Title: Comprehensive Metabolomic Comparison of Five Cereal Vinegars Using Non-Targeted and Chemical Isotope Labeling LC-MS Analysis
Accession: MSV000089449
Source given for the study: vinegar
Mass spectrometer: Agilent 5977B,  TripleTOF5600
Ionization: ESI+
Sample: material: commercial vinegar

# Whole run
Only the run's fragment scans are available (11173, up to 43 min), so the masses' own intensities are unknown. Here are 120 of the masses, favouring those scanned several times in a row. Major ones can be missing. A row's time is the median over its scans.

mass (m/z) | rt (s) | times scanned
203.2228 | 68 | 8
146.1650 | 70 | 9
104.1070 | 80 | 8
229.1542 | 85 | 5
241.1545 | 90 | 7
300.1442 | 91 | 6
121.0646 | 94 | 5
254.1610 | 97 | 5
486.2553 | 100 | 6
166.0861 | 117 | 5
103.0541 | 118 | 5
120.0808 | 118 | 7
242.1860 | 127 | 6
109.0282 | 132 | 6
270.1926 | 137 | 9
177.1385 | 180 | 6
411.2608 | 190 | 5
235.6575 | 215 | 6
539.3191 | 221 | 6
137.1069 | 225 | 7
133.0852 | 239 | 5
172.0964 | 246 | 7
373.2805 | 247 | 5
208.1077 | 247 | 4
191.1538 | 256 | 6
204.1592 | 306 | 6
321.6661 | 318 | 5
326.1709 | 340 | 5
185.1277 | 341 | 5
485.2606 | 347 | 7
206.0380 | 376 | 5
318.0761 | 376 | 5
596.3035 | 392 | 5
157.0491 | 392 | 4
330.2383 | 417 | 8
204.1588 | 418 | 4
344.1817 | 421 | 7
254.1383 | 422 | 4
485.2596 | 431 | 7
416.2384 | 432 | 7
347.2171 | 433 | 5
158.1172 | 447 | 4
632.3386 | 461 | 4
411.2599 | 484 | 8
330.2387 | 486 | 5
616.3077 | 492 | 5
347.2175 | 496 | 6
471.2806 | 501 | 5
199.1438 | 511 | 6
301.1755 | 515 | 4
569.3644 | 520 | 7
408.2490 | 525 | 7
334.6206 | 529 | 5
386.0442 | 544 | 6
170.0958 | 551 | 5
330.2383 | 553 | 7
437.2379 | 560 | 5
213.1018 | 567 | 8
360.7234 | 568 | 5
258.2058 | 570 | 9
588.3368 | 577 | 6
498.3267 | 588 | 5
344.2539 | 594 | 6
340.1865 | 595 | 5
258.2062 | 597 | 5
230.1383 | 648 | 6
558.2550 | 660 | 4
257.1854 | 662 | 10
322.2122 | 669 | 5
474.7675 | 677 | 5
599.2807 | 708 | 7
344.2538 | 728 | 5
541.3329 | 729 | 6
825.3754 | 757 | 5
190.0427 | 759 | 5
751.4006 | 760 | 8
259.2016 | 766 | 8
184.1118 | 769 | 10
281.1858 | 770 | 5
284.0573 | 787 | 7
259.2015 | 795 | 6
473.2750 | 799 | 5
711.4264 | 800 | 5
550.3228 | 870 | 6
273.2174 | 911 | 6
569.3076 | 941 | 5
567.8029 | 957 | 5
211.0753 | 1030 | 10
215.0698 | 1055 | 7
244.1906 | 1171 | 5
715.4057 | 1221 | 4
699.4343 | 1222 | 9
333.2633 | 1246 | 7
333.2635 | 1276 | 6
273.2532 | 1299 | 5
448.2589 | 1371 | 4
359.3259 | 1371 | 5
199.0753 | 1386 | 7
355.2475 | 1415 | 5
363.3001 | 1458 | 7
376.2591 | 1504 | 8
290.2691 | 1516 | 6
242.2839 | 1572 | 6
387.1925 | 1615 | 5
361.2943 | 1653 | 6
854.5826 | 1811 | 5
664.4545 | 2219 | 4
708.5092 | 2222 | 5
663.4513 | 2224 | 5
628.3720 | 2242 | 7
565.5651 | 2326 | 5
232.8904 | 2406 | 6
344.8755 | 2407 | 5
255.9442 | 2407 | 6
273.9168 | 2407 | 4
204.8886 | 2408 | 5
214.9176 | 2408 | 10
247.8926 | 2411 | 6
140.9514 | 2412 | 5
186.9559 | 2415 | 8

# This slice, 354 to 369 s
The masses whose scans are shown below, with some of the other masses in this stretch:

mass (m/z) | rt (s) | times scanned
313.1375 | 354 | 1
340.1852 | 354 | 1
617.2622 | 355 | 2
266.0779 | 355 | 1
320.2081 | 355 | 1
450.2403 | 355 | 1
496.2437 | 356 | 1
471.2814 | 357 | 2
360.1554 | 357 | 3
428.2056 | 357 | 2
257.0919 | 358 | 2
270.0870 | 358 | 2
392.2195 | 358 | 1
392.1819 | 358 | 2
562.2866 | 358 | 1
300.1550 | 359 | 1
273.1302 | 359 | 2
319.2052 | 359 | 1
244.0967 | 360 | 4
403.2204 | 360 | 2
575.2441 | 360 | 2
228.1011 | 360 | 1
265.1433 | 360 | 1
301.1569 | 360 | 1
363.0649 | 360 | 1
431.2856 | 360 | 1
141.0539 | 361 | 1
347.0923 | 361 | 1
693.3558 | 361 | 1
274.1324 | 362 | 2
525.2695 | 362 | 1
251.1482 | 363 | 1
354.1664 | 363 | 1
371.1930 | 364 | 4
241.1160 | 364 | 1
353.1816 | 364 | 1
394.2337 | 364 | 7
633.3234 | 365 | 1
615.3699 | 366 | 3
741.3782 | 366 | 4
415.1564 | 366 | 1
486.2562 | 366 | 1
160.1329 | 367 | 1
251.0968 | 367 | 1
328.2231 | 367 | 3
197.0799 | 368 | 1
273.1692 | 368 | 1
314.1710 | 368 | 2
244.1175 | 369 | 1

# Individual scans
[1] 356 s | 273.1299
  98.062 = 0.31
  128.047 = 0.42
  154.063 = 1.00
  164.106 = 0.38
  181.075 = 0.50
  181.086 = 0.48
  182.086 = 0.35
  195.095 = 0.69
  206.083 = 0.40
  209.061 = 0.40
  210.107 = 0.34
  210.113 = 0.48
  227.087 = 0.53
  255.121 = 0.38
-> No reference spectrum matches. No confident formula. Losses from the precursor: H2O to 255.121.

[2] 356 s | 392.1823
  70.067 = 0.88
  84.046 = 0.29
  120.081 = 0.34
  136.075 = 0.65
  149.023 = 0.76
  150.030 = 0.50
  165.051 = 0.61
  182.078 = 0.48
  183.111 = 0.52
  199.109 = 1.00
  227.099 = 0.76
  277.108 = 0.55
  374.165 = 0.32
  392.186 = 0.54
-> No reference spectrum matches. No confident formula. Low-mass fragments fit 120.081 C8H10N+. Commonly read as 120.081 (phenylalanine immonium), though other structures fit.

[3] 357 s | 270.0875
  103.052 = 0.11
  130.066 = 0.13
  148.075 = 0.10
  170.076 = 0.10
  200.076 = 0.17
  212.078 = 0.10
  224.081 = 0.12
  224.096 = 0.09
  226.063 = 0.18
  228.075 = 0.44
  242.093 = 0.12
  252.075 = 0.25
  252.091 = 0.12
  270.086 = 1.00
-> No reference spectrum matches. No confident formula. Losses from the precursor: CO to 242.093. Low-mass fragments fit 130.066 C9H8N+. Commonly read as 130.066 (indole methylene), though other structures fit.

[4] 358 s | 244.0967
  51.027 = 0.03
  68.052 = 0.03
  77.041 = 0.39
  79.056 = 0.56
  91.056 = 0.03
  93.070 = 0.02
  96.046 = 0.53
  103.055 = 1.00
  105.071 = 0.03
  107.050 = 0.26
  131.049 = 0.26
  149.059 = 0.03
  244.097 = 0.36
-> Ion C14H14NO3+, likely [M+H]+ of C14H13NO3; structure open. (p = 0.87).
Peak formulas, by exact mass:
  m/z 96.046 C5H6NO+
  m/z 103.055 C8H7+
  m/z 107.050 C7H7O+
  m/z 131.049 C9H7O+
  m/z 244.097 precursor

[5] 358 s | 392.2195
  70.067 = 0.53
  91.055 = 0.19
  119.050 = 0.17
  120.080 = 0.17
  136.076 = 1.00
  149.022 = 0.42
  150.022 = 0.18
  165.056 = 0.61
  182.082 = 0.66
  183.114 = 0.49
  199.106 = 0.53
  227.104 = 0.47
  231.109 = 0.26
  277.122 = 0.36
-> Tentative composition C20H30N3O5+. This spectrum alone may not be enough to confirm it. (p = 0.54).
Peak formulas, by exact mass:
  m/z 91.055 C7H7+
  m/z 119.050 C8H7O+
  m/z 120.080 C8H10N+
  m/z 136.076 C8H10NO+
  m/z 165.056 C9H9O3+
  m/z 182.082 C9H12NO3+
  m/z 183.114 C9H15N2O2+
  m/z 227.104 C10H15N2O4+
  m/z 277.122 C19H17O2+

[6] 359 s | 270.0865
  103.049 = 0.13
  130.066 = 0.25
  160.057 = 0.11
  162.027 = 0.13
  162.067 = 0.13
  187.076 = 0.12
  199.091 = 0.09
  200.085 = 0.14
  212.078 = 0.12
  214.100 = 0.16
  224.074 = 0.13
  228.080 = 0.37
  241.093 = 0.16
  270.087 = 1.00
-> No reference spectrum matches. No confident formula. Low-mass fragments fit 130.066 C9H8N+, 103.049 C3H7N2O2+. Commonly read as 130.066 (indole methylene), though other structures fit.

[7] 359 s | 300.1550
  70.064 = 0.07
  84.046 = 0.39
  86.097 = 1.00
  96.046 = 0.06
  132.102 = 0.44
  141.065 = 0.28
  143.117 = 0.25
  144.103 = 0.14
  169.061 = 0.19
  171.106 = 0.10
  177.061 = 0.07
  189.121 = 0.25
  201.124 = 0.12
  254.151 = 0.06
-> Ion C13H22N3O5+, likely [M+H]+ of C13H21N3O5; structure open. (p = 0.86).
Peak formulas, by exact mass:
  m/z 70.064 C4H8N+
  m/z 84.046 C4H6NO+
  m/z 86.097 C5H12N+
  m/z 96.046 C5H6NO+
  m/z 132.102 C6H14NO2+
  m/z 143.117 C7H15N2O+
  m/z 144.103 C7H14NO2+
  m/z 169.061 C7H9N2O3+
  m/z 201.124 C9H17N2O3+ (C4H5NO2 lost)
  m/z 254.151 C12H20N3O3+ (CH2O2 lost)
Candidates for C13H21N3O5 [M+H]+, with the chance of each:
  CC(C)CC(NC(=O)CNC(=O)C1CCC(=O)N1)C(=O)O (in silico) (15%)
  other (85%)

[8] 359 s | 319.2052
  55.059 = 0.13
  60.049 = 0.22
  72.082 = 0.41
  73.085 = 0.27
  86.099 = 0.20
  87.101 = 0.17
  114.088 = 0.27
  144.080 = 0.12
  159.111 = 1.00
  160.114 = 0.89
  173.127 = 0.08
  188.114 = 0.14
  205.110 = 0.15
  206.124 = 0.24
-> The ion is C14H28N3O5+. What was isolated is the M+1 isotope of that ion.

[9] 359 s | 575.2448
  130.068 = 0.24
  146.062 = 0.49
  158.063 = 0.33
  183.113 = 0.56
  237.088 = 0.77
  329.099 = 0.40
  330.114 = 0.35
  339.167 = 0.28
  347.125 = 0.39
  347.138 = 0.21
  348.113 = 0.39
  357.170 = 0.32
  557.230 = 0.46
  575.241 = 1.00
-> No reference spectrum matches. No confident formula.

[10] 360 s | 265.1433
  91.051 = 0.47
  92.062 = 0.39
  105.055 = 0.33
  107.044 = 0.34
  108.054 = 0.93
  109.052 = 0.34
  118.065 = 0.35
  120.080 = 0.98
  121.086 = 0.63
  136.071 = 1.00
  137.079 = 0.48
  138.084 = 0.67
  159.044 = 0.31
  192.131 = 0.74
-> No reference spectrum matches. No confident formula. Low-mass fragments fit 121.086 C5H13O3+, 118.065 C8H8N+, 105.055 C4H9O3+.

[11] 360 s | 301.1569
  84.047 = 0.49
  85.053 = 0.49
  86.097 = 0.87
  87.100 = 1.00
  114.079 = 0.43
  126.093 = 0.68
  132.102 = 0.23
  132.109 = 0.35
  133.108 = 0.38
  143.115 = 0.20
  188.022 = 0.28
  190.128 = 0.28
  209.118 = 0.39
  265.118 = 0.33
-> Tentative composition C13H22N3O5+. What was isolated is the M+1 isotope of that ion.

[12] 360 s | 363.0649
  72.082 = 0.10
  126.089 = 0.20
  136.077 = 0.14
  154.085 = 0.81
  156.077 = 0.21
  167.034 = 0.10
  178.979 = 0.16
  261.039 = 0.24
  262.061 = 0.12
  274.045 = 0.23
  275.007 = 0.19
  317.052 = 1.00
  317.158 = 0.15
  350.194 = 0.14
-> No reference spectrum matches. Ranked ion formulas (unconfirmed): C9H17N4NaO8P+ 0.15. Low-mass fragments fit 72.082 C4H10N+.

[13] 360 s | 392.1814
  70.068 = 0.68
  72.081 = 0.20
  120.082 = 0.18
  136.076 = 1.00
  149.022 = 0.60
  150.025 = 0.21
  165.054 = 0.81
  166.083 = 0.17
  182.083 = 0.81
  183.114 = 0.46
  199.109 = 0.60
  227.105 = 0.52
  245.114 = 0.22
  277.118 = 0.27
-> The ion is C19H26N3O6+. (p = 0.91).
Peak formulas, by exact mass:
  m/z 72.081 C4H10N+
  m/z 120.082 C8H10N+
  m/z 136.076 C8H10NO+
  m/z 165.054 C9H9O3+
  m/z 166.083 C4H12N3O4+
  m/z 182.083 C12H10N2+•
  m/z 183.114 C9H15N2O2+
  m/z 199.109 C9H15N2O3+
  m/z 227.105 C13H13N3O+•
  m/z 245.114 C10H17N2O5+
  m/z 277.118 C14H17N2O4+

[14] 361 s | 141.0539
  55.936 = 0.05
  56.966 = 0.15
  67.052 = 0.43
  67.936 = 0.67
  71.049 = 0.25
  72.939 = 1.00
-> Tentative composition C7H9O3+. Some main peaks are unassigned, so the spectrum may be mixed.

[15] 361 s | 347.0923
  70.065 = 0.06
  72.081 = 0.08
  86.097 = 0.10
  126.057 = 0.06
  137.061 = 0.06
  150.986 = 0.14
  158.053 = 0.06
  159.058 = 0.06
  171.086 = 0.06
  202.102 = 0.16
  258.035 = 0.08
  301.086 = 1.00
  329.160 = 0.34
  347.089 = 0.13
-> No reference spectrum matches. No confident formula. Low-mass fragments fit 137.061 C8H9O2+, 86.097 C5H12N+, 72.081 C4H10N+, 70.065 C4H8N+.

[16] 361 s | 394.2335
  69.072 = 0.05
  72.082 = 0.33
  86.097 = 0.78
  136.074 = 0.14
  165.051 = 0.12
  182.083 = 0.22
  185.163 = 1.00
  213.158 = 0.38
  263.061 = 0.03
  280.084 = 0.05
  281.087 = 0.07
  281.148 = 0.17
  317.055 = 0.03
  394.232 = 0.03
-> The ion is C20H32N3O5+. This scan alone may not settle the call.

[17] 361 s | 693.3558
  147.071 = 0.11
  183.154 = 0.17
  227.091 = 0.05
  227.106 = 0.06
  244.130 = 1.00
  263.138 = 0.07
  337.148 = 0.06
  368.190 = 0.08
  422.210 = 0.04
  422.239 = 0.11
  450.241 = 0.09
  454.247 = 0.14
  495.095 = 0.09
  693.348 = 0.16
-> Ion C34H50N6NaO8+, likely [2M+Na]+ of C17H25N3O4; structure open. (p = 0.92). Class: Polypeptides. This ion alone may not settle the call.
Peak formulas, by exact mass:
  m/z 368.190 C14H27N5NaO5+

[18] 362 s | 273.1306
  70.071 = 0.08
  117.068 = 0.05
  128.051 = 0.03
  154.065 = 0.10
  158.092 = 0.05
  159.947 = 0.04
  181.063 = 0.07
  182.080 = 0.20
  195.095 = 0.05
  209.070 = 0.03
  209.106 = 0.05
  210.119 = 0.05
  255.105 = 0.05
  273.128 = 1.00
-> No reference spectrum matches. No confident formula.

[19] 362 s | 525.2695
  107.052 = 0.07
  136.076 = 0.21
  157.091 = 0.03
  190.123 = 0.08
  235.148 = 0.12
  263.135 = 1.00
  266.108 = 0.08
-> The ion is C28H37N4O6+. (p = 1.00). Class: Carboxylic acids and derivatives.
Peak formulas, by exact mass:
  m/z 136.076 C8H10NO+
  m/z 190.123 C12H16NO+
  m/z 235.148 C18H19+
  m/z 263.135 C9H19N4O5+

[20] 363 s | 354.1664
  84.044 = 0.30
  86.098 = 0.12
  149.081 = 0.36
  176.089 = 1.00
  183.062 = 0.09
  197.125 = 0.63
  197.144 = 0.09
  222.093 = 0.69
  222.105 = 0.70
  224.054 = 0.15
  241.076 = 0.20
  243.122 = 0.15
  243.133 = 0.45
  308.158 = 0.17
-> Tentative composition C16H24N3O6+. This ion alone may not settle the call.

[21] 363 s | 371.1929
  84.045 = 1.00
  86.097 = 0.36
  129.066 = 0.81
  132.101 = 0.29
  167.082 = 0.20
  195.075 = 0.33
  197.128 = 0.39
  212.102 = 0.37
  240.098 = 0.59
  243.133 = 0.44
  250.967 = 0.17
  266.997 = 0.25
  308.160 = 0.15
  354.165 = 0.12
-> Ion C16H27N4O6+, likely [M+H]+ of C16H26N4O6; structure open. (p = 0.91).
Peak formulas, by exact mass:
  m/z 84.045 C4H6NO+
  m/z 86.097 C5H12N+
  m/z 129.066 C5H9N2O2+
  m/z 132.101 C6H14NO2+
  m/z 167.082 C8H11N2O2+
  m/z 195.075 C9H11N2O3+
  m/z 197.128 C10H17N2O2+
  m/z 212.102 C9H14N3O3+
  m/z 240.098 C10H14N3O4+
  m/z 243.133 C11H19N2O4+
  m/z 308.160 C15H22N3O4+ (CH5NO2 lost)
  m/z 354.165 C16H24N3O6+ (NH3 lost)

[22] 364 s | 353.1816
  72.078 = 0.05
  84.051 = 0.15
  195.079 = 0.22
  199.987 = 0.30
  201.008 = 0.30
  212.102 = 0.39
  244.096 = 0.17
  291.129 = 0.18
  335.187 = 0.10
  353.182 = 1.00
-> The ion is C16H25N4O5+. This ion alone may not settle the call.

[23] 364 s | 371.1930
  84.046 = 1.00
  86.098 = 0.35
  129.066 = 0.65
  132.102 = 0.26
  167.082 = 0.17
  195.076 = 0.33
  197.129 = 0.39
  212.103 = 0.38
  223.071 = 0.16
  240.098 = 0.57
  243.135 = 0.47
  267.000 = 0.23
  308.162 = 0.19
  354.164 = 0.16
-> Ion C16H27N4O6+, likely [M+H]+ of C16H26N4O6; structure open. (p = 0.81).
Peak formulas, by exact mass:
  m/z 84.046 C4H6NO+
  m/z 129.066 C5H9N2O2+
  m/z 132.102 C6H14NO2+
  m/z 167.082 C8H11N2O2+
  m/z 195.076 C9H11N2O3+
  m/z 197.129 C10H17N2O2+
  m/z 212.103 C9H14N3O3+
  m/z 223.071 C10H11N2O4+
  m/z 240.098 C10H14N3O4+
  m/z 243.135 C11H19N2O4+
  m/z 308.162 C15H22N3O4+ (CH5NO2 lost)
  m/z 354.164 C16H24N3O6+ (NH3 lost)
Candidates for C16H26N4O6 [M+H]+, with the chance of each:
  CC(C)CC(NC(=O)C(CCC(N)=O)NC(=O)C1CCC(=O)N1)C(=O)O (in silico) (9%)
  CCC(C)C(NC(=O)C(CCC(N)=O)NC(=O)C1CCC(=O)N1)C(=O)O (in silico) (3%)
  other (88%)

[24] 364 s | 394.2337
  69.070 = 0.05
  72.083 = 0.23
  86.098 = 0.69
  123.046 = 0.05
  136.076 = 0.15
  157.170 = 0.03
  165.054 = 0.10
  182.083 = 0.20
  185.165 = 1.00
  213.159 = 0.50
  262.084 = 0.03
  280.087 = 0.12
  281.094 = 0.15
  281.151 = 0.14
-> [M+H]+ of C20H31N3O5; a weak lead is Leu-Val-Tyr, CC(C)CC(N)C(=O)NC(C(=O)NC(Cc1ccc(O)cc1)C(=O)O)C(C)C or something close to it. (p = 0.52). Class: Polypeptides.
Peak formulas, by exact mass:
  m/z 69.070 C5H9+
  m/z 86.098 C5H12N+
  m/z 136.076 C8H10NO+
  m/z 165.054 C9H9O3+
  m/z 182.083 C12H10N2+•
  m/z 185.165 C10H21N2O+
  m/z 213.159 C11H21N2O2+
  m/z 281.151 C14H21N2O4+
Candidates for C20H31N3O5 [M+H]+, with the chance of each:
  Leu-Val-Tyr, CC(C)CC(N)C(=O)NC(C(=O)NC(Cc1ccc(O)cc1)C(=O)O)C(C)C (32%)
  Ile-Val-Tyr, CCC(C)C(N)C(=O)NC(C(=O)NC(Cc1ccc(O)cc1)C(=O)O)C(C)C (12%)
  other (56%)

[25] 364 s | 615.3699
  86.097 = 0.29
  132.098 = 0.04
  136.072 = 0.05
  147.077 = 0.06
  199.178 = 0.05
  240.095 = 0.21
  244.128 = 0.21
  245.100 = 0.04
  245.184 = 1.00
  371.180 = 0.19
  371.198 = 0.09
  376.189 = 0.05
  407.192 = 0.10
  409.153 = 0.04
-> Ion C28H51N6O9+, likely [M+H]+ of C28H50N6O9; structure open. (p = 0.72).
Peak formulas, by exact mass:
  m/z 86.097 C5H12N+
  m/z 136.072 C3H10N3O3+
  m/z 147.077 C5H11N2O3+
  m/z 240.095 C5H14N5O6+
  m/z 244.128 C10H18N3O4+
  m/z 407.192 C14H27N6O8+
Candidates for C28H50N6O9 [M+H]+, with the chance of each:
  CC(C)CC(N)C(=O)NC(CCC(=O)O)C(=O)NC(CCC(N)=O)C(=O)NC(CC(C)C)C(=O)NC(CC(C)C)C(=O)O (39%)
  other (61%)

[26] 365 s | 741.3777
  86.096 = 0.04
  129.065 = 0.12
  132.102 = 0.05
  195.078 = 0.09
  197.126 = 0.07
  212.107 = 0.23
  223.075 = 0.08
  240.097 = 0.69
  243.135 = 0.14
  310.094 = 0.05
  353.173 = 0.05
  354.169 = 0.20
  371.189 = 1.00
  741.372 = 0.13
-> Tentative composition C32H53N8O12+. This ion alone may not settle the call. (p = 0.67).
Peak formulas, by exact mass:
  m/z 132.102 C6H14NO2+
  m/z 212.107 C14H14NO+
  m/z 223.075 C15H11O2+
  m/z 240.097 C10H14N3O4+
  m/z 741.372 precursor

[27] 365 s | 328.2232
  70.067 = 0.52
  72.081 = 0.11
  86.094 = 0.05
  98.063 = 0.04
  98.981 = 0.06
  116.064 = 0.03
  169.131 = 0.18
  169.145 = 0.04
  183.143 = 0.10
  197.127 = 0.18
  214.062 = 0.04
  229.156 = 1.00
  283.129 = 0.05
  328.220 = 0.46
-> Tentative composition C16H30N3O4+. This spectrum alone may not be enough to confirm it. (p = 0.69).
Peak formulas, by exact mass:
  m/z 72.081 C4H10N+
  m/z 197.127 C10H17N2O2+
  m/z 229.156 C11H21N2O3+ (C5H9NO lost)
  m/z 328.220 precursor

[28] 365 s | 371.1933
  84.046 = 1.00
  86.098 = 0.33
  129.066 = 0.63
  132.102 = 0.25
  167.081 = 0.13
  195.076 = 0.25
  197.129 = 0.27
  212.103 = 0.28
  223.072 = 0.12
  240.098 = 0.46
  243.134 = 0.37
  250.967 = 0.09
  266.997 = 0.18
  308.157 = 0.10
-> Ion C16H27N4O6+, likely [M+H]+ of C16H26N4O6; structure open. (p = 0.81).
Peak formulas, by exact mass:
  m/z 84.046 C4H6NO+
  m/z 129.066 C5H9N2O2+
  m/z 132.102 C6H14NO2+
  m/z 167.081 C8H11N2O2+
  m/z 195.076 C9H11N2O3+
  m/z 197.129 C10H17N2O2+
  m/z 212.103 C9H14N3O3+
  m/z 223.072 C10H11N2O4+
  m/z 240.098 C10H14N3O4+
  m/z 243.134 C11H19N2O4+
Candidates for C16H26N4O6 [M+H]+, with the chance of each:
  CC(C)CC(NC(=O)C(CCC(N)=O)NC(=O)C1CCC(=O)N1)C(=O)O (in silico) (9%)
  CCC(C)C(NC(=O)C(CCC(N)=O)NC(=O)C1CCC(=O)N1)C(=O)O (in silico) (3%)
  other (88%)

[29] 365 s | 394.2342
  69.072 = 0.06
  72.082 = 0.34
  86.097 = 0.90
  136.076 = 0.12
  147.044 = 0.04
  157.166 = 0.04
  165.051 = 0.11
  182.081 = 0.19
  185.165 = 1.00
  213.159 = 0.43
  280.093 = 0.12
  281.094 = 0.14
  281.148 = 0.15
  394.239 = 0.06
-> [M+H]+ of C20H31N3O5; a weak lead is Leu-Val-Tyr, CC(C)CC(N)C(=O)NC(C(=O)NC(Cc1ccc(O)cc1)C(=O)O)C(C)C or something close to it. (p = 0.52). Class: Polypeptides.
Peak formulas, by exact mass:
  m/z 86.097 C5H12N+
  m/z 136.076 C8H10NO+
  m/z 147.044 C9H7O2+
  m/z 165.051 C4H9N2O5+
  m/z 182.081 C9H12NO3+
  m/z 185.165 C10H21N2O+
  m/z 213.159 C11H21N2O2+
  m/z 280.093 C12H14N3O5+
  m/z 281.148 C14H21N2O4+
  m/z 394.239 precursor
Candidates for C20H31N3O5 [M+H]+, with the chance of each:
  Leu-Val-Tyr, CC(C)CC(N)C(=O)NC(C(=O)NC(Cc1ccc(O)cc1)C(=O)O)C(C)C (33%)
  Ile-Val-Tyr, CCC(C)C(N)C(=O)NC(C(=O)NC(Cc1ccc(O)cc1)C(=O)O)C(C)C (12%)
  other (55%)

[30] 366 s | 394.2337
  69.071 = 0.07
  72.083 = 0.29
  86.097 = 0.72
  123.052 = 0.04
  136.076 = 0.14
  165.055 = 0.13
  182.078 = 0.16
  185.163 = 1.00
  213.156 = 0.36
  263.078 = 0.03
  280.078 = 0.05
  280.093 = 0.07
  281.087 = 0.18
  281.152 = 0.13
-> The ion is C20H32N3O5+. This scan alone may not settle the call. Some main peaks are unassigned, so the spectrum may be mixed.

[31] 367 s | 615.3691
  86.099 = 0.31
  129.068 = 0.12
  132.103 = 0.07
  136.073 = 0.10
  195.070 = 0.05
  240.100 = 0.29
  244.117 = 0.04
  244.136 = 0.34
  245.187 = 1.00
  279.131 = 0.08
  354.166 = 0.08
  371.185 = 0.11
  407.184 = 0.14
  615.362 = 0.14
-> Ion C28H51N6O9+, likely [M+H]+ of C28H50N6O9; structure open. This scan alone may not settle the call. (p = 0.71).
Peak formulas, by exact mass:
  m/z 136.073 C3H10N3O3+
  m/z 245.187 C12H25N2O3+
  m/z 279.131 C9H19N4O6+
  m/z 354.166 C16H24N3O6+
Candidates for C28H50N6O9 [M+H]+, with the chance of each:
  CC(C)CC(N)C(=O)NC(CCC(=O)O)C(=O)NC(CCC(N)=O)C(=O)NC(CC(C)C)C(=O)NC(CC(C)C)C(=O)O (25%)
  other (75%)

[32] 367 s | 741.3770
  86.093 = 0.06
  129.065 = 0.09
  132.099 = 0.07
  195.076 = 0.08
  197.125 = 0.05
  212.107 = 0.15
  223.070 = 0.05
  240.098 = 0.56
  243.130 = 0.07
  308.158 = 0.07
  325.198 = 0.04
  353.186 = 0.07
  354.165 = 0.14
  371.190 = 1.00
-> Tentative composition C32H53N8O12+. This ion alone may not settle the call. (p = 0.82).
Peak formulas, by exact mass:
  m/z 129.065 C5H9N2O2+
  m/z 195.076 C9H11N2O3+
  m/z 197.125 C5H17N4O4+
  m/z 212.107 C14H14NO+

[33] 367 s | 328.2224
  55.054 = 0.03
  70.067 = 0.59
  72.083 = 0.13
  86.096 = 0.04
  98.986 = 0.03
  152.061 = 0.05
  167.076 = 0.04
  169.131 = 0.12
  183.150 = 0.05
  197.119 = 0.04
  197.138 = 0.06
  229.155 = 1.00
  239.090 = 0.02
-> Tentative composition C16H30N3O4+. This spectrum alone may not be enough to confirm it. (p = 0.76).
Peak formulas, by exact mass:
  m/z 86.096 C5H12N+
  m/z 183.150 C10H19N2O+
  m/z 229.155 C11H21N2O3+ (C5H9NO lost)

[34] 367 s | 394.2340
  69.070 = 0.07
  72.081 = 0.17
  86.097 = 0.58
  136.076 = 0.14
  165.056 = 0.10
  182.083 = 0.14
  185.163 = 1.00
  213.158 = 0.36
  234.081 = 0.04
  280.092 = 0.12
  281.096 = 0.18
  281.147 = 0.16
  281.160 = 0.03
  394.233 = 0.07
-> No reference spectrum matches. No confident formula. Low-mass fragments fit 86.097 C5H12N+, 72.081 C4H10N+, 69.070 C5H9+. Commonly read as 86.097 (leucine or isoleucine immonium), though other structures fit.

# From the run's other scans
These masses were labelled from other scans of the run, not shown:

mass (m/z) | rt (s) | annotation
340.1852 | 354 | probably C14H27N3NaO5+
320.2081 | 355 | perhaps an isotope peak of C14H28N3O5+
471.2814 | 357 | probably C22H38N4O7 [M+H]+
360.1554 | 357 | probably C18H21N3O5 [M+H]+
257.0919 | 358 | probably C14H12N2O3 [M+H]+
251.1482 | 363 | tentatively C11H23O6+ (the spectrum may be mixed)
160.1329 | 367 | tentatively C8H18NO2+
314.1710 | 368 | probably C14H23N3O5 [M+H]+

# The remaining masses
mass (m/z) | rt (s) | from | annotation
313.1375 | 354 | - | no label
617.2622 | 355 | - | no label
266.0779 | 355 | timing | probably [M+Na]+ of the molecule that gives 244.0967 (C14H13NO3)
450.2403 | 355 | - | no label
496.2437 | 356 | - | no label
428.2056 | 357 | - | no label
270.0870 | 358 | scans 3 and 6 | no label
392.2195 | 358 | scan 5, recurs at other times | tentatively C20H30N3O5+ (perhaps background, or a peak's tail)
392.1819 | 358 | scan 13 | C19H26N3O6+
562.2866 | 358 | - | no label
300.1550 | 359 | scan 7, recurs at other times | probably C13H21N3O5 [M+H]+ (perhaps background, or a peak's tail)
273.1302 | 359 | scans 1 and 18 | no label
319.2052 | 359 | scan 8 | perhaps an isotope peak of C14H28N3O5+
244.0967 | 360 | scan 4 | probably C14H13NO3 [M+H]+
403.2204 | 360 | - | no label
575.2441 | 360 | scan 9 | no label
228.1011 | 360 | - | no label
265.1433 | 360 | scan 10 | no label
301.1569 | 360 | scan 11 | perhaps an isotope peak of C13H22N3O5+
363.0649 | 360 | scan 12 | no label
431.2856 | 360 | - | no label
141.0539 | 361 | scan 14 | tentatively C7H9O3+ (the spectrum may be mixed)
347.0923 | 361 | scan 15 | no label
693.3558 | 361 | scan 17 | probably C17H25N3O4 [2M+Na]+
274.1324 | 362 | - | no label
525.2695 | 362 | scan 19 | C28H37N4O6+
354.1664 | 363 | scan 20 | tentatively C16H24N3O6+
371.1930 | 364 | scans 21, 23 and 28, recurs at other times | probably C16H26N4O6 [M+H]+ (perhaps background, or a peak's tail)
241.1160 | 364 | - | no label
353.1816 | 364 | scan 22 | probably C16H25N4O5+
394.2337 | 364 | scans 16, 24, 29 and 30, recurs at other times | tentatively Leu-Val-Tyr or an isomer, C20H31N3O5 [M+H]+ (perhaps background, or a peak's tail)
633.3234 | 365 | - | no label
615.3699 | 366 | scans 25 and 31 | probably C28H50N6O9 [M+H]+
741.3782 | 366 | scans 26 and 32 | tentatively C32H53N8O12+
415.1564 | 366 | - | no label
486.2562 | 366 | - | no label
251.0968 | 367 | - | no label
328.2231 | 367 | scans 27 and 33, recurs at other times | tentatively C16H30N3O4+ (perhaps background, or a peak's tail)
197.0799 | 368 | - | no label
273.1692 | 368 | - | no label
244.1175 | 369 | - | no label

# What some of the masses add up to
- At 360 s, 2 masses probably come from one molecule, C14H13NO3: 244.0967 [M+H]+ and 266.0779 [M+Na]+.